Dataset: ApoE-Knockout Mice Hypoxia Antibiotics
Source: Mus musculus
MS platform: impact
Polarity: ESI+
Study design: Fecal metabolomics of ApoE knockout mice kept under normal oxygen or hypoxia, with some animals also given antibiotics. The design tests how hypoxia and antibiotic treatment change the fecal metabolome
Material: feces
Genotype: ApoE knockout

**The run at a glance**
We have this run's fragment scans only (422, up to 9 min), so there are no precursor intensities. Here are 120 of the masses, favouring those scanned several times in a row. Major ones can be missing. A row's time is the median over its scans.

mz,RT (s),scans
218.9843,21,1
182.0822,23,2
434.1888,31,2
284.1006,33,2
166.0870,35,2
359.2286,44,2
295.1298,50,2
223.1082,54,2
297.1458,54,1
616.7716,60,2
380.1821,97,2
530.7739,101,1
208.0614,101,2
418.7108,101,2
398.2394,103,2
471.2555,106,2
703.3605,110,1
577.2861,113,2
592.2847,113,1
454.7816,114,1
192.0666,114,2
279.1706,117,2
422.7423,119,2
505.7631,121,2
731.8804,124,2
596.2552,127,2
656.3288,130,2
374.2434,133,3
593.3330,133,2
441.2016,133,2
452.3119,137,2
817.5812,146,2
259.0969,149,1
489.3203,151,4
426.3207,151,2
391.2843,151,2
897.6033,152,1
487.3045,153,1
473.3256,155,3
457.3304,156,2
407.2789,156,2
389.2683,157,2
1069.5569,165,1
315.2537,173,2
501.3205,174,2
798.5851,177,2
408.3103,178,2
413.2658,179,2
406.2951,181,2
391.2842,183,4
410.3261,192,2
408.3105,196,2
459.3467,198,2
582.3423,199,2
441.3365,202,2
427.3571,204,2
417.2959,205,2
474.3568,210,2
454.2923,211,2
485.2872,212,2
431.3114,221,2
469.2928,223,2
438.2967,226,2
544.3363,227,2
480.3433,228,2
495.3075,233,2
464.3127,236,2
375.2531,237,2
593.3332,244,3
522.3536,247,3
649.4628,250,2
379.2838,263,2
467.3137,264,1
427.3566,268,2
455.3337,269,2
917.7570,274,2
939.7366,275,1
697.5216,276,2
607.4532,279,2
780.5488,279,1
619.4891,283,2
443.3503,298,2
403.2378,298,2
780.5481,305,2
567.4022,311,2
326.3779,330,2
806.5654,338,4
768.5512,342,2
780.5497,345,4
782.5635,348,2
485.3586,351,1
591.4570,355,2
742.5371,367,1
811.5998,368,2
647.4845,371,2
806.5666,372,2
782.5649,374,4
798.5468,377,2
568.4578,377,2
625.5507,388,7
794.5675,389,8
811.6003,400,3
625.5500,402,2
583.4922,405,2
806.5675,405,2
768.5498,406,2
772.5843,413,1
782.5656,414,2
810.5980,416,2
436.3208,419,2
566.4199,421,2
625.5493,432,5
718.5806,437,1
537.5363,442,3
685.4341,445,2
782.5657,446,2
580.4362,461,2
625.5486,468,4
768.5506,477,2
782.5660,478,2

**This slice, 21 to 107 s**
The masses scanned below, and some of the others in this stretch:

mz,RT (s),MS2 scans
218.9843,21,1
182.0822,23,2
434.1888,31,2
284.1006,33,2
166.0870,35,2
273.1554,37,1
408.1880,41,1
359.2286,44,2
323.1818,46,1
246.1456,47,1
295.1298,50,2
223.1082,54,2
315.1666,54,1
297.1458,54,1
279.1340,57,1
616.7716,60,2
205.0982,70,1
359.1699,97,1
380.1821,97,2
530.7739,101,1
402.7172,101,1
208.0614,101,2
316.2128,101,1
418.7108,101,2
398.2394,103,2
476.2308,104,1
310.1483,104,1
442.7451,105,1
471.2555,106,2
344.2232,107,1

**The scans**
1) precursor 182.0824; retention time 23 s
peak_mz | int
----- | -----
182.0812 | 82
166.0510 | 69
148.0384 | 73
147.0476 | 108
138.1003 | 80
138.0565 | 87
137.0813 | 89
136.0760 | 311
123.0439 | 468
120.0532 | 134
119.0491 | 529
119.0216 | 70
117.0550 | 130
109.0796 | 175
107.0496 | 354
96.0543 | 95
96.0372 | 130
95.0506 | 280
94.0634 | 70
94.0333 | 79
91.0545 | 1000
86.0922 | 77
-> [M+H]+ of C9H11NO3; best candidate, uncertain: Tyrosine, NC(Cc1ccc(O)cc1)C(=O)O. Confidence 0.58. Likely class: Carboxylic acids and derivatives.
Chance of each structure for C9H11NO3 [M+H]+:
Tyrosine, NC(Cc1ccc(O)cc1)C(=O)O 0.58
something else 0.42
Annotated peaks:
182.0812 C9H12NO3+ (precursor)
166.0510 C8H8NO3+ (CH4 lost)
138.0565 C7H8NO2+ (C2H4O lost)
136.0760 C8H10NO+ (CH2O2 lost)
123.0439 C7H7O2+ (C2H5NO lost)
119.0491 C8H7O+ (CH5NO2 lost)
117.0550 C5H9O3+ (C4H3N lost)
107.0496 C7H7O+ (C2H5NO2 lost)
95.0506 C6H7O+ (C3H5NO2 lost)
91.0545 C7H7+ (C2H5NO3 lost)

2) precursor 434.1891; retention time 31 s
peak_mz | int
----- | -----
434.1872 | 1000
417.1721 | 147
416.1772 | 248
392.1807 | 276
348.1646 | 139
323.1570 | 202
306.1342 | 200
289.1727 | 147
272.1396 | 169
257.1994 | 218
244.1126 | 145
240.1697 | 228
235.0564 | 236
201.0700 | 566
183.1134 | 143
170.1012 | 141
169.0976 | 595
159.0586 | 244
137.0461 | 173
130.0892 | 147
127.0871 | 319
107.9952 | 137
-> Mass differences fit C2H2O to 392.1807, C6H10O5 to 272.1396.

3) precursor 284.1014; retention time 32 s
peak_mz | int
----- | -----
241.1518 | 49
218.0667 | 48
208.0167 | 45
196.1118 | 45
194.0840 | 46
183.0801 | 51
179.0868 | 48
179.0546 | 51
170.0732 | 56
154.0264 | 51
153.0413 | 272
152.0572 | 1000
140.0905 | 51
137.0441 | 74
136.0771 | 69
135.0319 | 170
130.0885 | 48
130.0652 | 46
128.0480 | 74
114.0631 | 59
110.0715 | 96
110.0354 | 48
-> Small ions: 136.0771 C8H10NO+, 110.0715 C5H8N3+.

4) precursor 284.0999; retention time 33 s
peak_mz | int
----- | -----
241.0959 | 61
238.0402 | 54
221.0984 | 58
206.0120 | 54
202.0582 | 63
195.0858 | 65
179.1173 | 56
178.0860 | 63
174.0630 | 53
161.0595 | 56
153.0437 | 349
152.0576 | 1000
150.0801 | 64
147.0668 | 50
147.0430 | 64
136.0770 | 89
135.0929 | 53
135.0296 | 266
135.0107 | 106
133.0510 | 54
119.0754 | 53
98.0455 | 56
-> C10H14N5O5+; most likely C10H13N5O5 as [M+H]+. No structure assigned. Confidence 0.82.
Chance of each structure for C10H13N5O5 [M+H]+:
Guanosine, Nc1nc2c(ncn2C2OC(CO)C(O)C2O)c(=O)[nH]1 0.26
Crotonoside, Nc1nc(O)nc2c1ncn2C1OC(CO)C(O)C1O 0.04
something else 0.70
Annotated peaks:
202.0582 C5H8N5O4+ (C5H6O lost)
153.0437 C7H7NO3+•
152.0576 C5H6N5O+ (C5H8O4 lost)
136.0770 C8H10NO+ (C2H4N4O4 lost)
135.0929 C8H11N2+ (C2H3N3O5 lost)
135.0296 C4H7O5+ (C6H7N5 lost)

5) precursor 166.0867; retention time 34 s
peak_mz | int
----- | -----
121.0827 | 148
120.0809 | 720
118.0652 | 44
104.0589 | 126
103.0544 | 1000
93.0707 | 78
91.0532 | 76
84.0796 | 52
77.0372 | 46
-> [M+H]+ of C9H11NO2, probably Phenylalanine, NC(Cc1ccccc1)C(=O)O. This scan alone may not settle the call. Confidence 0.89.
Chance of each structure for C9H11NO2 [M+H]+:
Phenylalanine, NC(Cc1ccccc1)C(=O)O 0.89
something else 0.11
Annotated peaks:
120.0809 C8H10N+ phenylalanine immonium
118.0652 C8H8N+ (CH4O2 lost)
103.0544 C8H7+ (CH5NO2 lost)
93.0707 C7H9+ (*Cc1ccccc1)

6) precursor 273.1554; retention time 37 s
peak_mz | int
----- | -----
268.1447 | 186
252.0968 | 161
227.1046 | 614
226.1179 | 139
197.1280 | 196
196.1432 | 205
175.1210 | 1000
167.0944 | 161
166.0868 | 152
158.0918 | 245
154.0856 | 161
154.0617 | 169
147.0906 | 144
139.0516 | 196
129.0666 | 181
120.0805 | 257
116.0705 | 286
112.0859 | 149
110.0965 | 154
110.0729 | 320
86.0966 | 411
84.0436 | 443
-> Formula candidates: C11H21N4O4+ 0.16. Small ions: 120.0805 C8H10N+, 116.0705 C5H10NO2+, 110.0965 C7H12N+, 86.0966 C5H12N+.

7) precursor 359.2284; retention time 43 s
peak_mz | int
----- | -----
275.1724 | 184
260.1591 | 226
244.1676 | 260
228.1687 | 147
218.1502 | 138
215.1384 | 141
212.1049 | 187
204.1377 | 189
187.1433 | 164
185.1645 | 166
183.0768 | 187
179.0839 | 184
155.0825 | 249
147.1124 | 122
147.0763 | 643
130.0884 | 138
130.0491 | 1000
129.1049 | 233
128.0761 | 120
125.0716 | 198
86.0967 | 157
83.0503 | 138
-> Best ion formula, uncertain: C16H31N4O5+. Confidence 0.55.
Chance of each structure for C16H30N4O5 [M+H]+:
Val-Ile-Gln, CCC(C)C(NC(=O)C(N)C(C)C)C(=O)NC(CCC(N)=O)C(=O)O 0.16
Val-Leu-Gln, CC(C)CC(NC(=O)C(N)C(C)C)C(=O)NC(CCC(N)=O)C(=O)O 0.07
Leu-Val-Gln, CC(C)CC(N)C(=O)NC(C(=O)NC(CCC(N)=O)C(=O)O)C(C)C 0.05
Ile-Val-Gln, CCC(C)C(N)C(=O)NC(C(=O)NC(CCC(N)=O)C(=O)O)C(C)C 0.05
something else 0.67
Annotated peaks:
275.1724 C11H23N4O4+ (C5H8O lost)
244.1676 C11H22N3O3+ (C5H9NO2 lost)
218.1502 C9H20N3O3+ (C7H11NO2 lost)
185.1645 C10H21N2O+ (C6H10N2O4 lost)
183.0768 C8H11N2O3+ (C8H20N2O2 lost)
155.0825 C7H11N2O2+
147.1124 C6H15N2O2+
147.0763 C5H11N2O3+
125.0716 C6H9N2O+
86.0967 C5H12N+
83.0503 C5H7O+

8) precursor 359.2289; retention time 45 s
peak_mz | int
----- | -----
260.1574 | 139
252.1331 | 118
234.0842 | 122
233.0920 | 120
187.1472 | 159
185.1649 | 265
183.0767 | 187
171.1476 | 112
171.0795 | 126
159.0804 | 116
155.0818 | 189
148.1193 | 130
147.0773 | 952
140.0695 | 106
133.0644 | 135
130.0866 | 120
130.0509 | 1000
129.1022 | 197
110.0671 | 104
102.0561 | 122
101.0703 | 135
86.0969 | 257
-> C16H31N4O5+; most likely C16H30N4O5 as [M+H]+. No structure assigned. Confidence 0.90. Likely class: Polypeptides. This scan alone may not settle the call.
Chance of each structure for C16H30N4O5 [M+H]+:
Val-Leu-Gln, CC(C)CC(NC(=O)C(N)C(C)C)C(=O)NC(CCC(N)=O)C(=O)O 0.27
Val-Ile-Gln, CCC(C)C(NC(=O)C(N)C(C)C)C(=O)NC(CCC(N)=O)C(=O)O 0.10
something else 0.63
Annotated peaks:
185.1649 C10H21N2O+ (C6H10N2O4 lost)
183.0767 C8H11N2O3+ (C8H20N2O2 lost)
171.0795 C10H9N3+•
159.0804 C11H11O+
155.0818 C7H11N2O2+
147.0773 C5H11N2O3+
140.0695 C5H8N4O+•
130.0866 C6H12NO2+
130.0509 C5H8NO3+
129.1022 C6H13N2O+
102.0561 C4H8NO2+
86.0969 C5H12N+

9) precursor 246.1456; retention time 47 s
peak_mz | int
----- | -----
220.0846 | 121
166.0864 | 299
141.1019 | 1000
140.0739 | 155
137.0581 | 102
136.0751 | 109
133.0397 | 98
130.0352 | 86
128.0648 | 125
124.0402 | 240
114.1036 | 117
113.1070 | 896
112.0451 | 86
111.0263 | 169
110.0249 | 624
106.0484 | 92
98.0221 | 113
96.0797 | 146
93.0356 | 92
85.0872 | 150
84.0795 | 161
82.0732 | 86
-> Mass differences fit C5H8O4 to 114.1036. Small ions: 124.0402 C6H6NO2+, 113.1070 C6H13N2+.

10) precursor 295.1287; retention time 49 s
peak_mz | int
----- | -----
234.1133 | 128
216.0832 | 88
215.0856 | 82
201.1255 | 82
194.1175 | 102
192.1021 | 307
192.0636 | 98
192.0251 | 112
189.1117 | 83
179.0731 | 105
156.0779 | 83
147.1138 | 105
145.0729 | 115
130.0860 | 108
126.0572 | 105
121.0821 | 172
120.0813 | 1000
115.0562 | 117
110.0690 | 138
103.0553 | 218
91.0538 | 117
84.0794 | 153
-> C14H19N2O5+; most likely C14H18N2O5 as [M+H]+. No structure assigned. Confidence 0.82. Likely class: Carboxylic acids and derivatives.
Chance of each structure for C14H18N2O5 [M+H]+:
CC(O)C(=O)NC(Cc1ccccc1)C(=O)NCC(=O)O (in silico) 0.08
Glutamylphenylalanine, NC(CCC(=O)NC(Cc1ccccc1)C(=O)O)C(=O)O 0.05
something else 0.87
Annotated peaks:
234.1133 C13H16NO3+ (CH3NO2 lost)
194.1175 C11H16NO2+ (C3H3NO3 lost)
192.1021 C11H14NO2+ (C3H5NO3 lost)
179.0731 C13H9N+•
147.1138 C6H15N2O2+ (C8H4O3 lost)
130.0860 C6H12NO2+ (C8H7NO3 lost)
120.0813 C8H10N+ (C6H9NO5 lost)
103.0553 C8H7+ (C6H12N2O5 lost)
91.0538 C7H7+

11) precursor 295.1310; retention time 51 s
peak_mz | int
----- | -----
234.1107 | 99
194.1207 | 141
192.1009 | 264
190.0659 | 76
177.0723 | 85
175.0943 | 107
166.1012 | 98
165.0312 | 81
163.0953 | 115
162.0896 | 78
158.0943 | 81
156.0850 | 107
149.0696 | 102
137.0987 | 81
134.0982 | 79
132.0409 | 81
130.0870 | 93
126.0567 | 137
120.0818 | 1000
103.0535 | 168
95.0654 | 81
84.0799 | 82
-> Small ions: 120.0818 C8H10N+.

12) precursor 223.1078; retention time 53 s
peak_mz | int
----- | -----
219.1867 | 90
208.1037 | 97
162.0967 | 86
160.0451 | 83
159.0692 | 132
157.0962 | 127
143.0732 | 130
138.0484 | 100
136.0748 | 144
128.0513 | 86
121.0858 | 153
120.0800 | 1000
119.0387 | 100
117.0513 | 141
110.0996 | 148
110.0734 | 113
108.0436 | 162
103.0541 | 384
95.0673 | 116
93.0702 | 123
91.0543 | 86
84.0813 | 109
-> C11H15N2O3+; most likely C11H14N2O3 as [M+H]+. No structure assigned.

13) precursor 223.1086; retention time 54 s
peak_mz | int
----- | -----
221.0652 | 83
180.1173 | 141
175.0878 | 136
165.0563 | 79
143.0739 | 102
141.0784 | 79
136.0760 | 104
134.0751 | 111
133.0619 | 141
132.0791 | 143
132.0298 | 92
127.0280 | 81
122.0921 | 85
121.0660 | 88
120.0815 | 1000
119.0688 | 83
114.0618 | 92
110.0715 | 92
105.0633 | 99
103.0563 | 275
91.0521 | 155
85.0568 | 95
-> C11H15N2O3+; most likely C11H14N2O3 as [M+H]+. No structure assigned. This scan alone may not settle the call. Confidence 0.76.
Annotated peaks:
175.0878 C10H11N2O+ (CH4O2 lost)
165.0563 C9H9O3+ (C2H6N2 lost)
143.0739 C10H9N+•
136.0760 C8H10NO+ (C3H5NO2 lost)
133.0619 C4H9N2O3+ (C7H6 lost)
121.0660 C8H9O+ (C3H6N2O2 lost)
120.0815 C8H10N+ (C3H5NO3 lost)

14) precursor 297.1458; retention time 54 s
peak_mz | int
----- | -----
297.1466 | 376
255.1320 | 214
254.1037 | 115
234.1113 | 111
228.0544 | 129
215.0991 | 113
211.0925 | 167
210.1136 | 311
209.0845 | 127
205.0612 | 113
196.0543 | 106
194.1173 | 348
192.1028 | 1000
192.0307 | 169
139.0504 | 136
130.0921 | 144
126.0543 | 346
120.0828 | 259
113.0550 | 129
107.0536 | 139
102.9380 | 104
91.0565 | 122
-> Small ions: 139.0504 C6H7N2O2+.

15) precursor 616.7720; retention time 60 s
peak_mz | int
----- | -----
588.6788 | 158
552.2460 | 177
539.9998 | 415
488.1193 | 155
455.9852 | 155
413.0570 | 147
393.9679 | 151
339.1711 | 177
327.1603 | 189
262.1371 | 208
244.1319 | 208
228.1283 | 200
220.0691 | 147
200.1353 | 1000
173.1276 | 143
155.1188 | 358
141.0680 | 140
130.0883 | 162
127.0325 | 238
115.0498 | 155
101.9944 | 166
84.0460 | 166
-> Small ions: 155.1188 C8H15N2O+, 115.0498 C4H7N2O2+.

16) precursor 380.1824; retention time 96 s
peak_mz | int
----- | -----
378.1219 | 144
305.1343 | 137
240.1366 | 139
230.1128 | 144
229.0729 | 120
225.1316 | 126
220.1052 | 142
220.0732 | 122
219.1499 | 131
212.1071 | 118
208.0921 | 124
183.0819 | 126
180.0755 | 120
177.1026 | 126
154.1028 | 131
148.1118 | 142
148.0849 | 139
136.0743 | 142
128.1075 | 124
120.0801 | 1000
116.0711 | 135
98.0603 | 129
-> Mass differences fit C8H13NO5 to 177.1026. Small ions: 116.0711 C5H10NO2+.

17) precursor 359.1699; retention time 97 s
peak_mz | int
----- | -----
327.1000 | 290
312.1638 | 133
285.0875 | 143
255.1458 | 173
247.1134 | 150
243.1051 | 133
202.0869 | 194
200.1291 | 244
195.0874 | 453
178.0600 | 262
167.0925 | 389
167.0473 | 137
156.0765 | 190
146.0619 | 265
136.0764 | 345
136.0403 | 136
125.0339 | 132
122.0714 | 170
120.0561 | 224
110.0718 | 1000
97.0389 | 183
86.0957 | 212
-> Small ions: 122.0714 C6H8N3+.

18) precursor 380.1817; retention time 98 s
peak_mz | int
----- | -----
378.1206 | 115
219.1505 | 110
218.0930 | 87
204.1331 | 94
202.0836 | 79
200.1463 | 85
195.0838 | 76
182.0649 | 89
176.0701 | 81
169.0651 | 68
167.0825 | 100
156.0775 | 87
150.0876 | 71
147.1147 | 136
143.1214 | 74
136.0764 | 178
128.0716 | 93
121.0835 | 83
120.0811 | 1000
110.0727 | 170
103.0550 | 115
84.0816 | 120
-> Small ions: 128.0716 C6H10NO2+, 120.0811 C8H10N+, 103.0550 C8H7+, 84.0816 C5H10N+.

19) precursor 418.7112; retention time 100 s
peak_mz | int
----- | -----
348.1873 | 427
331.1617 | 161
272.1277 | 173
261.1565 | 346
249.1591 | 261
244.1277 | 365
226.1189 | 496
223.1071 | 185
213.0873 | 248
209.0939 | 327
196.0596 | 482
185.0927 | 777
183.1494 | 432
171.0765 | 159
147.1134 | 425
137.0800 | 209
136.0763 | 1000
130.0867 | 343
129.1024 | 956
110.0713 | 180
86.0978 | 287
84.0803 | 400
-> Small ions: 171.0765 C7H11N2O3+, 147.1134 C6H15N2O2+, 110.0713 C5H8N3+, 86.0978 C5H12N+, 84.0803 C5H10N+.

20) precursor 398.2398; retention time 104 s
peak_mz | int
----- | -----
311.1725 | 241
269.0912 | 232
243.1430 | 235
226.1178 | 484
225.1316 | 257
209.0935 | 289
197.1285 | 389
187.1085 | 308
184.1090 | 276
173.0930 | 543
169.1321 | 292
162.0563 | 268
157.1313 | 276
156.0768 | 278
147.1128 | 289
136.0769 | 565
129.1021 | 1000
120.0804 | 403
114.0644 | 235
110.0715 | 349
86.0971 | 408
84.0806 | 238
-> Small ions: 156.0768 C6H10N3O2+, 147.1128 C6H15N2O2+, 136.0769 C8H10NO+, 110.0715 C5H8N3+, 86.0971 C5H12N+, 84.0806 C5H10N+.

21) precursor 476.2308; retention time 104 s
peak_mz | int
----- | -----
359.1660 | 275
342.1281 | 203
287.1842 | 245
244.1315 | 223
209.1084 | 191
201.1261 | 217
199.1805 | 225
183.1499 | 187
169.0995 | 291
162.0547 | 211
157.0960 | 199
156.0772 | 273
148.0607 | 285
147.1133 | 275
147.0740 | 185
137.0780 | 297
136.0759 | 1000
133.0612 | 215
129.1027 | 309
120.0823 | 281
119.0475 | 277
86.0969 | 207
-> Small ions: 156.0772 C6H10N3O2+, 147.1133 C6H15N2O2+, 120.0823 C8H10N+, 86.0969 C5H12N+.

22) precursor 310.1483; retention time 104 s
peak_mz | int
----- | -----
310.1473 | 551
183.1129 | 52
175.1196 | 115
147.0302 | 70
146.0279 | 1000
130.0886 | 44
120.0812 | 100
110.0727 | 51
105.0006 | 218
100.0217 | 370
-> Best ion formula, uncertain: C16H24NO3S+. This scan alone may not settle the call. Confidence 0.81.
Chance of each structure for C16H23NO3S [M+H]+:
CCC(C)(C)c1ccc(OCC2NC(C(=O)O)CS2)cc1 0.11
something else 0.89
Annotated peaks:
310.1473 C16H24NO3S+ (precursor)
146.0279 C5H8NO2S+ (C11H16O lost)
120.0812 C8H10N+ (C8H14O3S lost)
105.0006 C3H5O2S+
100.0217 C4H6NS+

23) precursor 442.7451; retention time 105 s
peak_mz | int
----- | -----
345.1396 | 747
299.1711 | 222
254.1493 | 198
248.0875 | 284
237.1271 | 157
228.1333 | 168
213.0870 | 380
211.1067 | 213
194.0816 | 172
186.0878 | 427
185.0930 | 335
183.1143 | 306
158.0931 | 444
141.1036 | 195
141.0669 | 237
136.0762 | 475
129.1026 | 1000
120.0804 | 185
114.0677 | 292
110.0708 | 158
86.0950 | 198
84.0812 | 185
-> Small ions: 141.1036 C7H13N2O+, 84.0812 C5H10N+.

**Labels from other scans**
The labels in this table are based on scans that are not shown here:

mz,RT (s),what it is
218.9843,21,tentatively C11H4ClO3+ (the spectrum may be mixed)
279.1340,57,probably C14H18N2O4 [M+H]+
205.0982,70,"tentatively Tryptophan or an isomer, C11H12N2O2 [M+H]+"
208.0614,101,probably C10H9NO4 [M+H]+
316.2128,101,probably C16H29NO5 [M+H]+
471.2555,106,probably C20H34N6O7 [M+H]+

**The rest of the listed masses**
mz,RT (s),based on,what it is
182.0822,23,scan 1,"tentatively Tyrosine, C9H11NO3 [M+H]+"
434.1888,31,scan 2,unassigned
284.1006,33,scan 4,probably C10H13N5O5 [M+H]+
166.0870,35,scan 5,"likely Phenylalanine, C9H11NO2 [M+H]+"
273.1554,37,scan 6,unassigned
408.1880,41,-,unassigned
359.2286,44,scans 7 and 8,probably C16H30N4O5 [M+H]+
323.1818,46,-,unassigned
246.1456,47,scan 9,unassigned
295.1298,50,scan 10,probably C14H18N2O5 [M+H]+
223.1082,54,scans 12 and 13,probably C11H14N2O3 [M+H]+
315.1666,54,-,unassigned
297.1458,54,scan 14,unassigned
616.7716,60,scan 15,unassigned
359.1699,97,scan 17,unassigned
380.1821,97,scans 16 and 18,unassigned
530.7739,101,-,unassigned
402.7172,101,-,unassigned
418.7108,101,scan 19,unassigned
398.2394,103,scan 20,unassigned
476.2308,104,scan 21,unassigned
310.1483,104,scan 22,tentatively C16H24NO3S+
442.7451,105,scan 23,unassigned
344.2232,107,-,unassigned